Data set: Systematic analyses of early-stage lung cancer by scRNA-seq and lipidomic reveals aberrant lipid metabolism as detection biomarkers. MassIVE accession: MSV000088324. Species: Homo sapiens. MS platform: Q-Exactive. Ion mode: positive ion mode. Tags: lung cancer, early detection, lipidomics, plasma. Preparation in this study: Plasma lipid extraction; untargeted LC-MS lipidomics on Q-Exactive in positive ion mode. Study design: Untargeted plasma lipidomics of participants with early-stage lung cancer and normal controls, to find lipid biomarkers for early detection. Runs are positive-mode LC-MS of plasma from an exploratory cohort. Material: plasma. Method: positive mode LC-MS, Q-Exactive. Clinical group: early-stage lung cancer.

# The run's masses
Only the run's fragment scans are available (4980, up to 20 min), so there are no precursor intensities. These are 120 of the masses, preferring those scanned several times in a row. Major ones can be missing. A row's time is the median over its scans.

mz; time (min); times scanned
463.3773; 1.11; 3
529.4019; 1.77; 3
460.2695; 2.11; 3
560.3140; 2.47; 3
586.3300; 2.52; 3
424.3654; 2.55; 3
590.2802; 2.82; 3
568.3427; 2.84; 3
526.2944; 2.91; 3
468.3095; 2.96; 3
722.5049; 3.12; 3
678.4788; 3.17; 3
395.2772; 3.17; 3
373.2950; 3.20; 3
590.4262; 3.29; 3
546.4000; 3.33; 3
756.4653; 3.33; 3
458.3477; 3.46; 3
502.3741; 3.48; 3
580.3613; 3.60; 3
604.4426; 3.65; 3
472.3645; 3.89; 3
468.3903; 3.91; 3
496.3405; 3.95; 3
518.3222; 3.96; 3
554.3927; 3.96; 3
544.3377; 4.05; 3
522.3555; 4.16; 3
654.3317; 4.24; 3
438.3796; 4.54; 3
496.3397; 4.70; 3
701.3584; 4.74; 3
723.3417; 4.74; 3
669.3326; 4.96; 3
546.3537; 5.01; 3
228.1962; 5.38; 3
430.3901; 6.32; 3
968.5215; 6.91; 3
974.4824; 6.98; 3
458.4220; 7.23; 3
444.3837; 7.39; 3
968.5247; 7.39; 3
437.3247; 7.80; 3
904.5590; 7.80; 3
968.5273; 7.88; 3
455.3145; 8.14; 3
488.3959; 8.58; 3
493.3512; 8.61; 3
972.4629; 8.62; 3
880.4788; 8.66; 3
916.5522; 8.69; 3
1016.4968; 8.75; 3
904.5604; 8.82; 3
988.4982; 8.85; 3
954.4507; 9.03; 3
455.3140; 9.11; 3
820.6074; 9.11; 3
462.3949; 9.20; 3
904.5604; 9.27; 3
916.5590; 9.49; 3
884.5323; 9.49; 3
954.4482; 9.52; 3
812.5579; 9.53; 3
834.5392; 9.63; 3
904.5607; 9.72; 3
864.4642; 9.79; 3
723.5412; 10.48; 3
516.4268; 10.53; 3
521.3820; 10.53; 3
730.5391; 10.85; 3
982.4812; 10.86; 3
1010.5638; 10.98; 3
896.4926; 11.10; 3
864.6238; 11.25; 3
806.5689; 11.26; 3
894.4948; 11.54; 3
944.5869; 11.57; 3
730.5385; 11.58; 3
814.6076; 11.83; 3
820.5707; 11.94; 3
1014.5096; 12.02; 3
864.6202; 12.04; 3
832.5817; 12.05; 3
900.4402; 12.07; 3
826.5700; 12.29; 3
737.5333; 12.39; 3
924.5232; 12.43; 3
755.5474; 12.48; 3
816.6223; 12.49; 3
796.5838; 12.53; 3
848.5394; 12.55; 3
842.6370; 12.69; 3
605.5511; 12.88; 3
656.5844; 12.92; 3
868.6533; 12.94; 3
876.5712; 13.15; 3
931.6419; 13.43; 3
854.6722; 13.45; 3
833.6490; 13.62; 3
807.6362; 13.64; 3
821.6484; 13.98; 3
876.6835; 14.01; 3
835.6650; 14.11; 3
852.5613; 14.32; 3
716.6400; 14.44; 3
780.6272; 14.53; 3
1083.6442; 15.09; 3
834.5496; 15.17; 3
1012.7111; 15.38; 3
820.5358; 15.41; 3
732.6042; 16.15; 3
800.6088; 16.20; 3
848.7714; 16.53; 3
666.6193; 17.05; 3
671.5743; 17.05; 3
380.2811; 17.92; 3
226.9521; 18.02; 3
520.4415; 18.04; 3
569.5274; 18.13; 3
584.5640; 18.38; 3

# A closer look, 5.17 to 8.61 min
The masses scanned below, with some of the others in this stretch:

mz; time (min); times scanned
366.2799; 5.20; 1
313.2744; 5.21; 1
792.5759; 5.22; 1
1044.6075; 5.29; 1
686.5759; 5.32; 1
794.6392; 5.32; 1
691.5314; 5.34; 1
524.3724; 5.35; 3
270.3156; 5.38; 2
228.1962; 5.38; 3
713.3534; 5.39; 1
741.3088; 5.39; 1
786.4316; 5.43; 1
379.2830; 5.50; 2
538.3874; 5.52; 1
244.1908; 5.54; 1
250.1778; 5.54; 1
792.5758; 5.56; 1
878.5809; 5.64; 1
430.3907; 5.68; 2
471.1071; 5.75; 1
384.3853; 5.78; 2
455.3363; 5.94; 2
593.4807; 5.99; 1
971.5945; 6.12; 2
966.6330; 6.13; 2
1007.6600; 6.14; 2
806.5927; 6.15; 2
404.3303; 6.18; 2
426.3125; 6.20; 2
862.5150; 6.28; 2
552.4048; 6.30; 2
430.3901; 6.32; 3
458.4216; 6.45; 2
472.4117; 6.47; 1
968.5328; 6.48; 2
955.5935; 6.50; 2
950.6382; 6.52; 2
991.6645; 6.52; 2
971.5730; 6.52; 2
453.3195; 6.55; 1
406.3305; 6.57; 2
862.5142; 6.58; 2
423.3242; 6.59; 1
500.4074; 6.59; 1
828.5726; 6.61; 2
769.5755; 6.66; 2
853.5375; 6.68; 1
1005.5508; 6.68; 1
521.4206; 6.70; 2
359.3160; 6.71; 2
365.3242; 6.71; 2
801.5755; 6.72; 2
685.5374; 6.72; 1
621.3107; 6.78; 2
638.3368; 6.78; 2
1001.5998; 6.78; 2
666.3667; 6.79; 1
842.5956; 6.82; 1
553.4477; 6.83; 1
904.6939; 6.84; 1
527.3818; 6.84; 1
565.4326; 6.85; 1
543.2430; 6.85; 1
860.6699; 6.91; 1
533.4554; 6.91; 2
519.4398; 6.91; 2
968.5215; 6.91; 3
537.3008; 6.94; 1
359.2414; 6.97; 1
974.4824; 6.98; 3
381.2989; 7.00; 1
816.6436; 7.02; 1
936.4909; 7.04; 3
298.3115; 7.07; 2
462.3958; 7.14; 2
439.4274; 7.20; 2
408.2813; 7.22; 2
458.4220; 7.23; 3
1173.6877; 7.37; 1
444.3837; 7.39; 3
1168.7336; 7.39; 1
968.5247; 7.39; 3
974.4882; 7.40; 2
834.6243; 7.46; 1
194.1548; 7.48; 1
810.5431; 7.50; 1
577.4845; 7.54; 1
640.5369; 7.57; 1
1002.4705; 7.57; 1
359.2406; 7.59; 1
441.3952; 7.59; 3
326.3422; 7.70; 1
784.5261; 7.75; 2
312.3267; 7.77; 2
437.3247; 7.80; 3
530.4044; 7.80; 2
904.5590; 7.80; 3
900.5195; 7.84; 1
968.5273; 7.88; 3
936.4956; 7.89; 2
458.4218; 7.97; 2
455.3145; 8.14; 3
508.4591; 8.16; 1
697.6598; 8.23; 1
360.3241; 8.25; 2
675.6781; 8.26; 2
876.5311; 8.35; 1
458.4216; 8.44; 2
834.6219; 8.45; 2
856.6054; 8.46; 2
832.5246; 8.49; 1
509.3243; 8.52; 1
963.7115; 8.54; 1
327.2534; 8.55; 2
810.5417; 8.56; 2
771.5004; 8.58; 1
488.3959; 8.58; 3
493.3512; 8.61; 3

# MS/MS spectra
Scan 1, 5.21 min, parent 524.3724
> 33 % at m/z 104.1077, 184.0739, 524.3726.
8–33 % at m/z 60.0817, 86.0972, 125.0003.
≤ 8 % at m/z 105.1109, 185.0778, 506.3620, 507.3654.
[M+H]+ of LPC 18:0, C26H54NO7P (rule-based lipid annotation).
Annotated peaks:
60.0817 C3H10N+
86.0972 C5H12N+
104.1077 C5H14NO+
125.0003 C2H6O4P+
184.0739 C5H15NO4P+
506.3620 C26H53NO6P+ (H2O lost)
524.3726 C26H55NO7P+ (precursor)

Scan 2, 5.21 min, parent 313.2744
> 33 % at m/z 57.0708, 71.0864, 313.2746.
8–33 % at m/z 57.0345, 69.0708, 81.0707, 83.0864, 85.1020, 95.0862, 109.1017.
Composition C19H37O3+; not identified further. Likely class: Glycerolipids.
Annotated peaks:
57.0345 C3H5O+
57.0708 C4H9+
69.0708 C5H9+
71.0864 C5H11+
81.0707 C6H9+
83.0864 C6H11+
85.1020 C6H13+
95.0862 C7H11+
109.1017 C8H13+
313.2746 C19H37O3+ (precursor)

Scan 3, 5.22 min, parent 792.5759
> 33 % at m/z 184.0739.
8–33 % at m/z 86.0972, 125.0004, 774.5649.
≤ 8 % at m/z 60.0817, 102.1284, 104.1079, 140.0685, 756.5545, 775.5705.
Lipid PC 34:1;O2 (C42H82NO10P, [M+H]+); chains and positions are not fixed.
Annotated peaks:
86.0972 C5H12N+
125.0004 C2H6O4P+
184.0739 C5H15NO4P+
756.5545 C42H79NO8P+ (2 H2O lost)
774.5649 C42H81NO9P+ (H2O lost)

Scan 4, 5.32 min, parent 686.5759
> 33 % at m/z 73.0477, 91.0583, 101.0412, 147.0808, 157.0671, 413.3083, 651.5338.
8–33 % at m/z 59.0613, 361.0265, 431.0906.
[M+NH4]+ of DG 16:0_24:6, C43H72O5 (rule-based lipid annotation).
Annotated peaks:
147.0808 C10H11O+
413.3083 C27H41O3+
651.5338 C43H71O4+ (H2O + NH3 lost)

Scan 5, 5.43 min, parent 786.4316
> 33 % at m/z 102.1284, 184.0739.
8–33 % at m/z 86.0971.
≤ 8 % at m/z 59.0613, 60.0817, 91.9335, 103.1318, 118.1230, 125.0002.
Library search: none. Formula: undetermined. Small ions: 102.1284 C6H16N+, 86.0971 C5H12N+, 60.0817 C3H10N+.

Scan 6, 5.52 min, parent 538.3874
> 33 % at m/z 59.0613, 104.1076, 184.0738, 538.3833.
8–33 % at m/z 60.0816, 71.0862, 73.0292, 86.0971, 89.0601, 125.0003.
lysophosphatidylcholine; LPC 19:0; C27H56NO7P; [M+H]+.
Annotated peaks:
60.0816 C3H10N+
71.0862 C5H11+
73.0292 C3H5O2+
86.0971 C5H12N+
104.1076 C5H14NO+
125.0003 C2H6O4P+
184.0738 C5H15NO4P+

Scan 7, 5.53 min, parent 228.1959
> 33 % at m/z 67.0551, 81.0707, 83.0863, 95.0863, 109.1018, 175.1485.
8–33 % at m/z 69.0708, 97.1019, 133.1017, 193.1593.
Composition C13H26NO2+; not identified further.
Annotated peaks:
67.0551 C5H7+
69.0708 C5H9+
81.0707 C6H9+
83.0863 C6H11+
95.0863 C7H11+
97.1019 C7H13+
109.1018 C8H13+
133.1017 C10H13+
175.1485 C13H19+ (2 H2O + NH3 lost)
193.1593 C13H21O+ (H2O + NH3 lost)

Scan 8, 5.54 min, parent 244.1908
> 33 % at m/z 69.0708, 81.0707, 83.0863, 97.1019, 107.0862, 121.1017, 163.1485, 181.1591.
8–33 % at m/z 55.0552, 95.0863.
Composition C13H26NO3+; not identified further. Likely class: Fatty Acyls.
Annotated peaks:
55.0552 C4H7+
69.0708 C5H9+
81.0707 C6H9+
83.0863 C6H11+
95.0863 C7H11+
97.1019 C7H13+
107.0862 C8H11+
121.1017 C9H13+
163.1485 C12H19+
181.1591 C12H21O+ (CH5NO2 lost)

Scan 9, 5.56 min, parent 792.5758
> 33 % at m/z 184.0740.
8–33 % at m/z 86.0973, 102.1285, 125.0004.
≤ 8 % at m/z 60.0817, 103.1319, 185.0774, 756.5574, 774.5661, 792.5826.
Lipid PC 34:1;O2 (C42H82NO10P, [M+H]+); chains and positions are not fixed.
Annotated peaks:
60.0817 C3H10N+
86.0973 C5H12N+
102.1285 C6H16N+
125.0004 C2H6O4P+
184.0740 C5H15NO4P+
756.5574 C42H79NO8P+ (2 H2O lost)
774.5661 C42H81NO9P+ (H2O lost)
792.5826 C42H83NO10P+ (precursor)

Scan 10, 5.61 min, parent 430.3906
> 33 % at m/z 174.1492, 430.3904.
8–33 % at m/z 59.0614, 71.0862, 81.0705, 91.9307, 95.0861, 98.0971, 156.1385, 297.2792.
C25H52NO4+; most likely C25H51NO4 as [M+H]+. No structure assigned. Likely class: Fatty Acyls.
Chance of each structure for C25H51NO4 [M+H]+:
CCCCCCCCCCCCCCCC(=O)OC(C)CN(CC(C)O)CC(C)O (in silico) 0.19
other 0.81
Annotated peaks:
71.0862 C5H11+
81.0705 C6H9+
95.0861 C7H11+
98.0971 C6H12N+
156.1385 C9H18NO+
174.1492 C9H20NO2+
297.2792 C19H37O2+
430.3904 C25H52NO4+ (precursor)

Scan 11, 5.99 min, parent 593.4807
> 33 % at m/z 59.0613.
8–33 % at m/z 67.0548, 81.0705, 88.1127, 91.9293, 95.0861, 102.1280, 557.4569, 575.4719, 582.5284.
Tentative composition C36H65O6+. This ion alone may not settle the call. Much of the strong signal is not assigned to this ion.

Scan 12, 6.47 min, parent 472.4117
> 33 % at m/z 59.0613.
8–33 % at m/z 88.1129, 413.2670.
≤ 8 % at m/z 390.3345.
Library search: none. Tentative formulas, best first: C26H54N3O4+, score 0.17. Small ions: 88.1129 C5H14N+, 59.0613 C2H7N2+.

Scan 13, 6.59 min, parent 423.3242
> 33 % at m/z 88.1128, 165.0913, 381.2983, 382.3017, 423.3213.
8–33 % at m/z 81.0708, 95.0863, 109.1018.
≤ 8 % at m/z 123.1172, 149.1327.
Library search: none. Formula: undetermined. Small ions: 149.1327 C11H17+, 123.1172 C9H15+, 109.1018 C8H13+, 95.0863 C7H11+, 88.1128 C5H14N+, 81.0708 C6H9+.

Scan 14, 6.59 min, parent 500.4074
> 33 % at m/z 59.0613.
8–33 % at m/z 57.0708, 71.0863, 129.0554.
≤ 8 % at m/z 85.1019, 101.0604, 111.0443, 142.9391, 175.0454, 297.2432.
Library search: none. Tentative formulas, best first: C27H54N3O5+, score 0.14. Small ions: 85.1019 C6H13+, 71.0863 C5H11+, 59.0613 C2H7N2+, 57.0708 C4H9+.

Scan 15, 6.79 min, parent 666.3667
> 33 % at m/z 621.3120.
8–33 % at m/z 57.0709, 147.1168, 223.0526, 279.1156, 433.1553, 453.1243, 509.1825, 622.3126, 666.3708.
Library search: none. Formula: undetermined. Precursor loses C2H7N to 621.3120. Small ions: 57.0709 C4H9+.

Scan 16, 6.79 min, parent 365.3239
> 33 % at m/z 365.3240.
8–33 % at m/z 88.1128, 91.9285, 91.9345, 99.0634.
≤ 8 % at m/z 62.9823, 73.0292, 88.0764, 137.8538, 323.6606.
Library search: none. Formula: undetermined. Small ions: 88.1128 C5H14N+, 88.0764 C4H10NO+, 73.0292 C3H5O2+.

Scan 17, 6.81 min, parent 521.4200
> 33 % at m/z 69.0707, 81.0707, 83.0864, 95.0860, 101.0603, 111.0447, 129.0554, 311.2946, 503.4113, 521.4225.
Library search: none. Formula: undetermined. Precursor loses H2O to 503.4113. Small ions: 95.0860 C7H11+, 83.0864 C6H11+, 81.0707 C6H9+, 69.0707 C5H9+.

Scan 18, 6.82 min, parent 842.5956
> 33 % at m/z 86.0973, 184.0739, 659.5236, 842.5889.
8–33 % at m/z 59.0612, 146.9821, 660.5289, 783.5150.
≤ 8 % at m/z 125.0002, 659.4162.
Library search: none. Formula: undetermined. Small ions: 86.0973 C5H12N+, 59.0612 C2H7N2+.

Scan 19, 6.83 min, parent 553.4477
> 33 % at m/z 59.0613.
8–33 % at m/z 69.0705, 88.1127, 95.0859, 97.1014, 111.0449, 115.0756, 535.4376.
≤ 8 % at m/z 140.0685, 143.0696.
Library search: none. Formula: undetermined. Precursor loses H2O to 535.4376. Small ions: 97.1014 C7H13+, 95.0859 C7H11+, 88.1127 C5H14N+, 69.0705 C5H9+, 59.0613 C2H7N2+.

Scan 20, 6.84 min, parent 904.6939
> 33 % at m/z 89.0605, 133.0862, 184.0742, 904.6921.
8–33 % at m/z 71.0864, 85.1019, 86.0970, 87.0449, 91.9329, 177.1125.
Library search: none. Formula: undetermined. Small ions: 89.0605 C4H9O2+, 87.0449 C4H7O2+, 86.0970 C5H12N+, 85.1019 C6H13+, 71.0864 C5H11+.

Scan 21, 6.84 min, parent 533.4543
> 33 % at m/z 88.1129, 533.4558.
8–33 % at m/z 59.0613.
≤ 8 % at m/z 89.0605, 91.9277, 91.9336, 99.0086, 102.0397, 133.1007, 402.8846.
Composition C32H62NaO4+; not identified further. This ion alone may not settle the call.

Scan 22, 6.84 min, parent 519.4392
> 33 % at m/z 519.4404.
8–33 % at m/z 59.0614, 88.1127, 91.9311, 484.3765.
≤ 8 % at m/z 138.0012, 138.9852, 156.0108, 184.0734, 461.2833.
Composition C31H60NaO4+; not identified further. This ion alone may not settle the call.

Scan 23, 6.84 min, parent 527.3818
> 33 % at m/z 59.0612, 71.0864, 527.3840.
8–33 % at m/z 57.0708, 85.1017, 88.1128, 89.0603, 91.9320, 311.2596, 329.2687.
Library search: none. Tentative formulas, best first: C25H56N2O7P+, score 0.08. Small ions: 89.0603 C4H9O2+, 88.1128 C5H14N+, 85.1017 C6H13+, 71.0864 C5H11+, 59.0612 C2H7N2+, 57.0708 C4H9+.

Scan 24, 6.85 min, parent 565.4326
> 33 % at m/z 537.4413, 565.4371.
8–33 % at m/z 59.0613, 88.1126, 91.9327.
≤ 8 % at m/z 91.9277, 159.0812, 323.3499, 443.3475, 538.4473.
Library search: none. Formula: undetermined. Precursor loses CO to 537.4413. Small ions: 88.1126 C5H14N+, 59.0613 C2H7N2+.

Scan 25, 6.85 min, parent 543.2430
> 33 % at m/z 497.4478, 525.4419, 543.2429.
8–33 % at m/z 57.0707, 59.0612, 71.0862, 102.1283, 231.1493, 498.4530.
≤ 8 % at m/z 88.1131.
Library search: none. Formula: undetermined. Small ions: 102.1283 C6H16N+, 88.1131 C5H14N+, 71.0862 C5H11+, 59.0612 C2H7N2+, 57.0707 C4H9+.

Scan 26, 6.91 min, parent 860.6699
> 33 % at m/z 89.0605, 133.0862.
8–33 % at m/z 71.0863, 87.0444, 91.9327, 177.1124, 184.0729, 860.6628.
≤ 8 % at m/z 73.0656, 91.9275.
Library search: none. Formula: undetermined. Small ions: 89.0605 C4H9O2+, 87.0444 C4H7O2+, 71.0863 C5H11+.

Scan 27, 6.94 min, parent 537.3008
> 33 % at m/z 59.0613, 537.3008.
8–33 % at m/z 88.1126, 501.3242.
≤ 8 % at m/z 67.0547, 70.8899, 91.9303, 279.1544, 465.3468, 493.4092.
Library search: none. Formula: undetermined. Precursor loses HCl to 501.3242. Small ions: 88.1126 C5H14N+, 59.0613 C2H7N2+.

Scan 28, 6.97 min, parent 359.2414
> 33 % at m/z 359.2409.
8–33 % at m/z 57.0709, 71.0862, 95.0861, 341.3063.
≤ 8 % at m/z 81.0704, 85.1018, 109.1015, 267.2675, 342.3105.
C17H36NaO6+; most likely C17H36O6 as [M+Na]+. No structure assigned. Likely class: Organooxygen compounds. This ion alone may not settle the call.
Annotated peaks:
57.0709 C4H9+
71.0862 C5H11+
81.0704 C6H9+
85.1018 C6H13+
95.0861 C7H11+
109.1015 C8H13+
359.2409 C17H36NaO6+ (precursor)

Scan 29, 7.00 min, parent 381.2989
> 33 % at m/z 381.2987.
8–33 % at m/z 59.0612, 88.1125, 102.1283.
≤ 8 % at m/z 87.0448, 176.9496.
Tentative composition C21H42NaO4+. This ion alone may not settle the call.

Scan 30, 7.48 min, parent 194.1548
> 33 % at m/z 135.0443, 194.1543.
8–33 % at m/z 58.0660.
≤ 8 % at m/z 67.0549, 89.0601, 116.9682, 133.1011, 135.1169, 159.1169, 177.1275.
C12H20NO+; most likely C12H19NO as [M+H]+. No structure assigned.

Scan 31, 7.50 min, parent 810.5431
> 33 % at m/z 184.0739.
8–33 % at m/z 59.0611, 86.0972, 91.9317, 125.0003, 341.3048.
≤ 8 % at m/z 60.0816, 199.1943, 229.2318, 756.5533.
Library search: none. Formula: undetermined. Small ions: 86.0972 C5H12N+, 59.0611 C2H7N2+.

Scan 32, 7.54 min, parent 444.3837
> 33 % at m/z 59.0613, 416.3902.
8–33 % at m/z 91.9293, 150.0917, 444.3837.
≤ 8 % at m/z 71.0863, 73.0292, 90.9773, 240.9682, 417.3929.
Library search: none. Formula: undetermined. Precursor loses CO to 416.3902. Small ions: 73.0292 C3H5O2+, 59.0613 C2H7N2+.

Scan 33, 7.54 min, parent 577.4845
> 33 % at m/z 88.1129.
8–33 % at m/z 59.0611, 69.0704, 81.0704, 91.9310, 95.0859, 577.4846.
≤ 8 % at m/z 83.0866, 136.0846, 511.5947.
Tentative composition C36H65O5+. This ion alone may not settle the call. Much of the strong signal is not assigned to this ion.

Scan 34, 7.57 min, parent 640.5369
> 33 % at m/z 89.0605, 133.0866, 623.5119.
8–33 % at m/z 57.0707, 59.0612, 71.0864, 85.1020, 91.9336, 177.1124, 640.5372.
Tentatively CCCCCCCCCCCCCCCCCCOCCOCCOCCOCCOCCOCCOCCOCCO or a related isomer (C34H70O9, [M+NH4]+).
Annotated peaks:
57.0707 C4H9+
71.0864 C5H11+
85.1020 C6H13+
623.5119 C34H71O9+ (NH3 lost)
640.5372 C34H74NO9+ (precursor)

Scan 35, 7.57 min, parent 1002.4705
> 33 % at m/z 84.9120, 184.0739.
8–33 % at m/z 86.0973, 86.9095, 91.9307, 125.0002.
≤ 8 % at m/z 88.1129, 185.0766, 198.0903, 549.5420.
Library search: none. Formula: undetermined. Small ions: 88.1129 C5H14N+, 86.0973 C5H12N+.

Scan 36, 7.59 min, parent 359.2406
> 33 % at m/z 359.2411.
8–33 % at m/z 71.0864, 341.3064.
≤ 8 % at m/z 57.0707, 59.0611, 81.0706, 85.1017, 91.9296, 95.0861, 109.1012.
C17H36NaO6+; most likely C17H36O6 as [M+Na]+. No structure assigned. This ion alone may not settle the call.
Annotated peaks:
57.0707 C4H9+
71.0864 C5H11+
81.0706 C6H9+
85.1017 C6H13+
95.0861 C7H11+
109.1012 C8H13+
359.2411 C17H36NaO6+ (precursor)

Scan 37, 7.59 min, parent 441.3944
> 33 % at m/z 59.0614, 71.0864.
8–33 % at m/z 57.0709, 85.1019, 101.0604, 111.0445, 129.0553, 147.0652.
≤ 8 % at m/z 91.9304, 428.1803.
C27H53O4+; most likely C27H52O4 as [M+H]+. No structure assigned. Likely class: Fatty Acyls.
Chance of each structure for C27H52O4 [M+H]+:
CCCCCCCCCCCCCOC(=O)CCCCC(=O)OCCCCCCCC (in silico) 0.14
other 0.86
Annotated peaks:
57.0709 C4H9+
71.0864 C5H11+
85.1019 C6H13+
101.0604 C5H9O2+
111.0445 C6H7O2+
129.0553 C6H9O3+
147.0652 C6H11O4+

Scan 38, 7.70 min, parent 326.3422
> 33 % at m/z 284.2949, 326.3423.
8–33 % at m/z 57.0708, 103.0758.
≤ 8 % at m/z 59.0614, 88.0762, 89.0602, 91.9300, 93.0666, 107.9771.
Tentative composition C21H44NO+.
Chance of each structure for C21H43NO [M+H]+:
N-propyloctadecanamide, CCCCCCCCCCCCCCCCCC(=O)NCCC 0.17
N-propan-2-yloctadecanamide, CCCCCCCCCCCCCCCCCC(=O)NC(C)C 0.10
other 0.73
Annotated peaks:
57.0708 C4H9+
88.0762 C4H10NO+
284.2949 C18H38NO+ (C3H6 lost)
326.3423 C21H44NO+ (precursor)

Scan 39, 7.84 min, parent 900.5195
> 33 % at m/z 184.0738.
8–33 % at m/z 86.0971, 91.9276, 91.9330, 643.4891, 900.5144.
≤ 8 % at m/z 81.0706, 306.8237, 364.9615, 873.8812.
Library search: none. Formula: undetermined. Small ions: 86.0971 C5H12N+, 81.0706 C6H9+.

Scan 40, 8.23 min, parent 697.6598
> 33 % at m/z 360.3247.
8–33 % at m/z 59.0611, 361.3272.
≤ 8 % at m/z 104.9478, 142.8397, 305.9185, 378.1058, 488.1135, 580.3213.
Tentative composition C44H86N2NaO2+.
Annotated peaks:
59.0611 C2H7N2+
360.3247 C22H43NNaO+

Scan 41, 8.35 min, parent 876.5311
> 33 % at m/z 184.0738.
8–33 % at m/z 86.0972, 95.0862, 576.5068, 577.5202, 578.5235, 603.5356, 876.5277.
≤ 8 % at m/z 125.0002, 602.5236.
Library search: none. Formula: undetermined. Small ions: 95.0862 C7H11+, 86.0972 C5H12N+.

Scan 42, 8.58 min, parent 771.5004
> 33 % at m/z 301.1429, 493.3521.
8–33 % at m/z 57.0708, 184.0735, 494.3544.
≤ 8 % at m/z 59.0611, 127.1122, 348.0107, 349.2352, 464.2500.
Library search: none. Formula: undetermined. Small ions: 59.0611 C2H7N2+, 57.0708 C4H9+.

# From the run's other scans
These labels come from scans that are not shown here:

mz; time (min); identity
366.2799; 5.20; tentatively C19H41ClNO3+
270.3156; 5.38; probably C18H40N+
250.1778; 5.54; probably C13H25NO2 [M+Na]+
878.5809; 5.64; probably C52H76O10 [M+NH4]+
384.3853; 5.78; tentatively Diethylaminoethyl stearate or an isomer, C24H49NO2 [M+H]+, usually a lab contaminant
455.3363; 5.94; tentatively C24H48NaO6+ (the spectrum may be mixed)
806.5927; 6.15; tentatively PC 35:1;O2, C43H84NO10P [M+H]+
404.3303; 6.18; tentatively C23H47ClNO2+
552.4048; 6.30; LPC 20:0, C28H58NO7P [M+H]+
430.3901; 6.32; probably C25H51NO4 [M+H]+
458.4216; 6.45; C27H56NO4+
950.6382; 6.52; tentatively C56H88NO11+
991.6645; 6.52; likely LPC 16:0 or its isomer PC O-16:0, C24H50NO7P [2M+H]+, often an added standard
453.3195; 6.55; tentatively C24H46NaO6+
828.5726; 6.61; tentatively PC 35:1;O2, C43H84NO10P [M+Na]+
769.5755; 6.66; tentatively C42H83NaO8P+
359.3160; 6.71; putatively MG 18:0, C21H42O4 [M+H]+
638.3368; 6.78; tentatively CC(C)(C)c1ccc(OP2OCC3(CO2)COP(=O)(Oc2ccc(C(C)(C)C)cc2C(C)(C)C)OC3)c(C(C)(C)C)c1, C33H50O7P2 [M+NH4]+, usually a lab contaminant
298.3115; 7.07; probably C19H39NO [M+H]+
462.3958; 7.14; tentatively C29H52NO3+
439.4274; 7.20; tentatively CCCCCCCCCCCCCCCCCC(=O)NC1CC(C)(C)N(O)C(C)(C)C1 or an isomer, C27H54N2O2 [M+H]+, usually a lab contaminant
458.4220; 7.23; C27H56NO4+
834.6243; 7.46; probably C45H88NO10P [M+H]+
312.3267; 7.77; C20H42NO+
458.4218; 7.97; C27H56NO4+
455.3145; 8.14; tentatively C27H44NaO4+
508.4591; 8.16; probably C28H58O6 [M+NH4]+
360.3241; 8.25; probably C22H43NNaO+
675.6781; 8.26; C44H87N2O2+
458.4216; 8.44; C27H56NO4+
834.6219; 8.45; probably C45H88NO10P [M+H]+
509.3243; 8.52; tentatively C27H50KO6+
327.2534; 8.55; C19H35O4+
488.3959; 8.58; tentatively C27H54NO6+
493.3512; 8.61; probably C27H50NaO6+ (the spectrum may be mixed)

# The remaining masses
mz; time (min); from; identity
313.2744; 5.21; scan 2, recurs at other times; C19H37O3+ (perhaps background, or a peak's tail)
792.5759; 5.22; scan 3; PC 34:1;O2, C42H82NO10P [M+H]+
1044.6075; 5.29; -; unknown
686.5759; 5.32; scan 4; DG 16:0_24:6, C43H72O5 [M+NH4]+
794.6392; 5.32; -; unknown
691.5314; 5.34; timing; probably [M+Na]+ of the molecule that gives 686.5759 (DG 16:0_24:6)
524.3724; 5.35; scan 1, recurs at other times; LPC 18:0, C26H54NO7P [M+H]+ (perhaps background, or a peak's tail)
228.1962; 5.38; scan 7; C13H26NO2+
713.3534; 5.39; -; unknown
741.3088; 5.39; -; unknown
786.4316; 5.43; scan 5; unknown
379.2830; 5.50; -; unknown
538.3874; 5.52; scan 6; LPC 19:0, C27H56NO7P [M+H]+
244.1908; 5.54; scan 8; C13H26NO3+
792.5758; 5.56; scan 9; PC 34:1;O2, C42H82NO10P [M+H]+
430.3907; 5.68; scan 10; probably C25H51NO4 [M+H]+
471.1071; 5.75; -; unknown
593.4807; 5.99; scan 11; tentatively C36H65O6+ (the spectrum may be mixed)
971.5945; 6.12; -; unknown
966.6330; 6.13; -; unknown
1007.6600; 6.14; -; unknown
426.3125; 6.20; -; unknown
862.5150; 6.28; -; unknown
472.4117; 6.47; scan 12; unknown
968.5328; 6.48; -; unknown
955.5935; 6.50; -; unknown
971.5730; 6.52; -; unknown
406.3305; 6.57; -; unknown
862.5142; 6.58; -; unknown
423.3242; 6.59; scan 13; unknown
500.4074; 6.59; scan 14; unknown
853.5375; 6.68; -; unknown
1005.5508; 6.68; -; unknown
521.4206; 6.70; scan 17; unknown
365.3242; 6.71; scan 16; unknown
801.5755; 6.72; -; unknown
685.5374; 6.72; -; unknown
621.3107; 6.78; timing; probably [M+H]+ of the molecule that gives 638.3368 (C33H50O7P2), usually a lab contaminant
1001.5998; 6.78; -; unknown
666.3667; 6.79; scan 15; unknown
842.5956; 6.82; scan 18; unknown
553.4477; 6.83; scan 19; unknown
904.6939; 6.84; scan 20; unknown
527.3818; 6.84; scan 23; unknown
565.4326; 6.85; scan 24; unknown
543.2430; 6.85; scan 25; unknown
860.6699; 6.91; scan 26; unknown
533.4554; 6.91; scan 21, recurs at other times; probably C32H62NaO4+ (perhaps background, or a peak's tail)
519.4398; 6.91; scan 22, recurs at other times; probably C31H60NaO4+ (perhaps background, or a peak's tail)
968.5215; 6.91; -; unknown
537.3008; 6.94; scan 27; unknown
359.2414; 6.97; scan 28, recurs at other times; probably C17H36O6 [M+Na]+ (perhaps background, or a peak's tail)
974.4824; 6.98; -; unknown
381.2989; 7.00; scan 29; tentatively C21H42NaO4+
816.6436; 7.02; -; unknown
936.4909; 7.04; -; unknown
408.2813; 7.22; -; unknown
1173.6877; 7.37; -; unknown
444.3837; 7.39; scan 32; unknown
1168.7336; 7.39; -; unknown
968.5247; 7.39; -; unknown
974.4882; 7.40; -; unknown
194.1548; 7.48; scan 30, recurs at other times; probably C12H19NO [M+H]+ (perhaps background, or a peak's tail)
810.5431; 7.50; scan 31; unknown
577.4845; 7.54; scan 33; tentatively C36H65O5+ (the spectrum may be mixed)
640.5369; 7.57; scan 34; tentatively CCCCCCCCCCCCCCCCCCOCCOCCOCCOCCOCCOCCOCCOCCO or an isomer, C34H70O9 [M+NH4]+, usually a lab contaminant
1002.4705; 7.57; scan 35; unknown
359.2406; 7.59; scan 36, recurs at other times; probably C17H36O6 [M+Na]+ (perhaps background, or a peak's tail)
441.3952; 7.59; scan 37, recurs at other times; probably C27H52O4 [M+H]+ (perhaps background, or a peak's tail)
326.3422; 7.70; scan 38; tentatively C21H44NO+
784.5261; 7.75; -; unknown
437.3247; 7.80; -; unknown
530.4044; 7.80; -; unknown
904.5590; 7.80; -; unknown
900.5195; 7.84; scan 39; unknown
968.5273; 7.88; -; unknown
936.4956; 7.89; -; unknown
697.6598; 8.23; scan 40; tentatively C44H86N2NaO2+
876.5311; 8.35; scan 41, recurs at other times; unknown (perhaps background, or a peak's tail)
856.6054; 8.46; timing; probably [M+Na]+ of the molecule that gives 834.6219 (C45H88NO10P)
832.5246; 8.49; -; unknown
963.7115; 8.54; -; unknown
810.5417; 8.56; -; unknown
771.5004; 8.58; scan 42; unknown

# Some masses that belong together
- At 5.32 min, 2 masses probably come from one molecule, DG 16:0_24:6 (C43H72O5): 686.5759 [M+NH4]+ and 691.5314 [M+Na]+.
- At 6.78 min, 2 masses probably come from one molecule, tentatively CC(C)(C)c1ccc(OP2OCC3(CO2)COP(=O)(Oc2ccc(C(C)(C)C)cc2C(C)(C)C)OC3)c(C(C)(C)C)c1 (C33H50O7P2), usually a lab contaminant: 638.3368 [M+NH4]+ and 621.3107 [M+H]+.
- At 8.45 min, 2 masses probably come from one molecule, C45H88NO10P: 834.6219 [M+H]+ and 856.6054 [M+Na]+.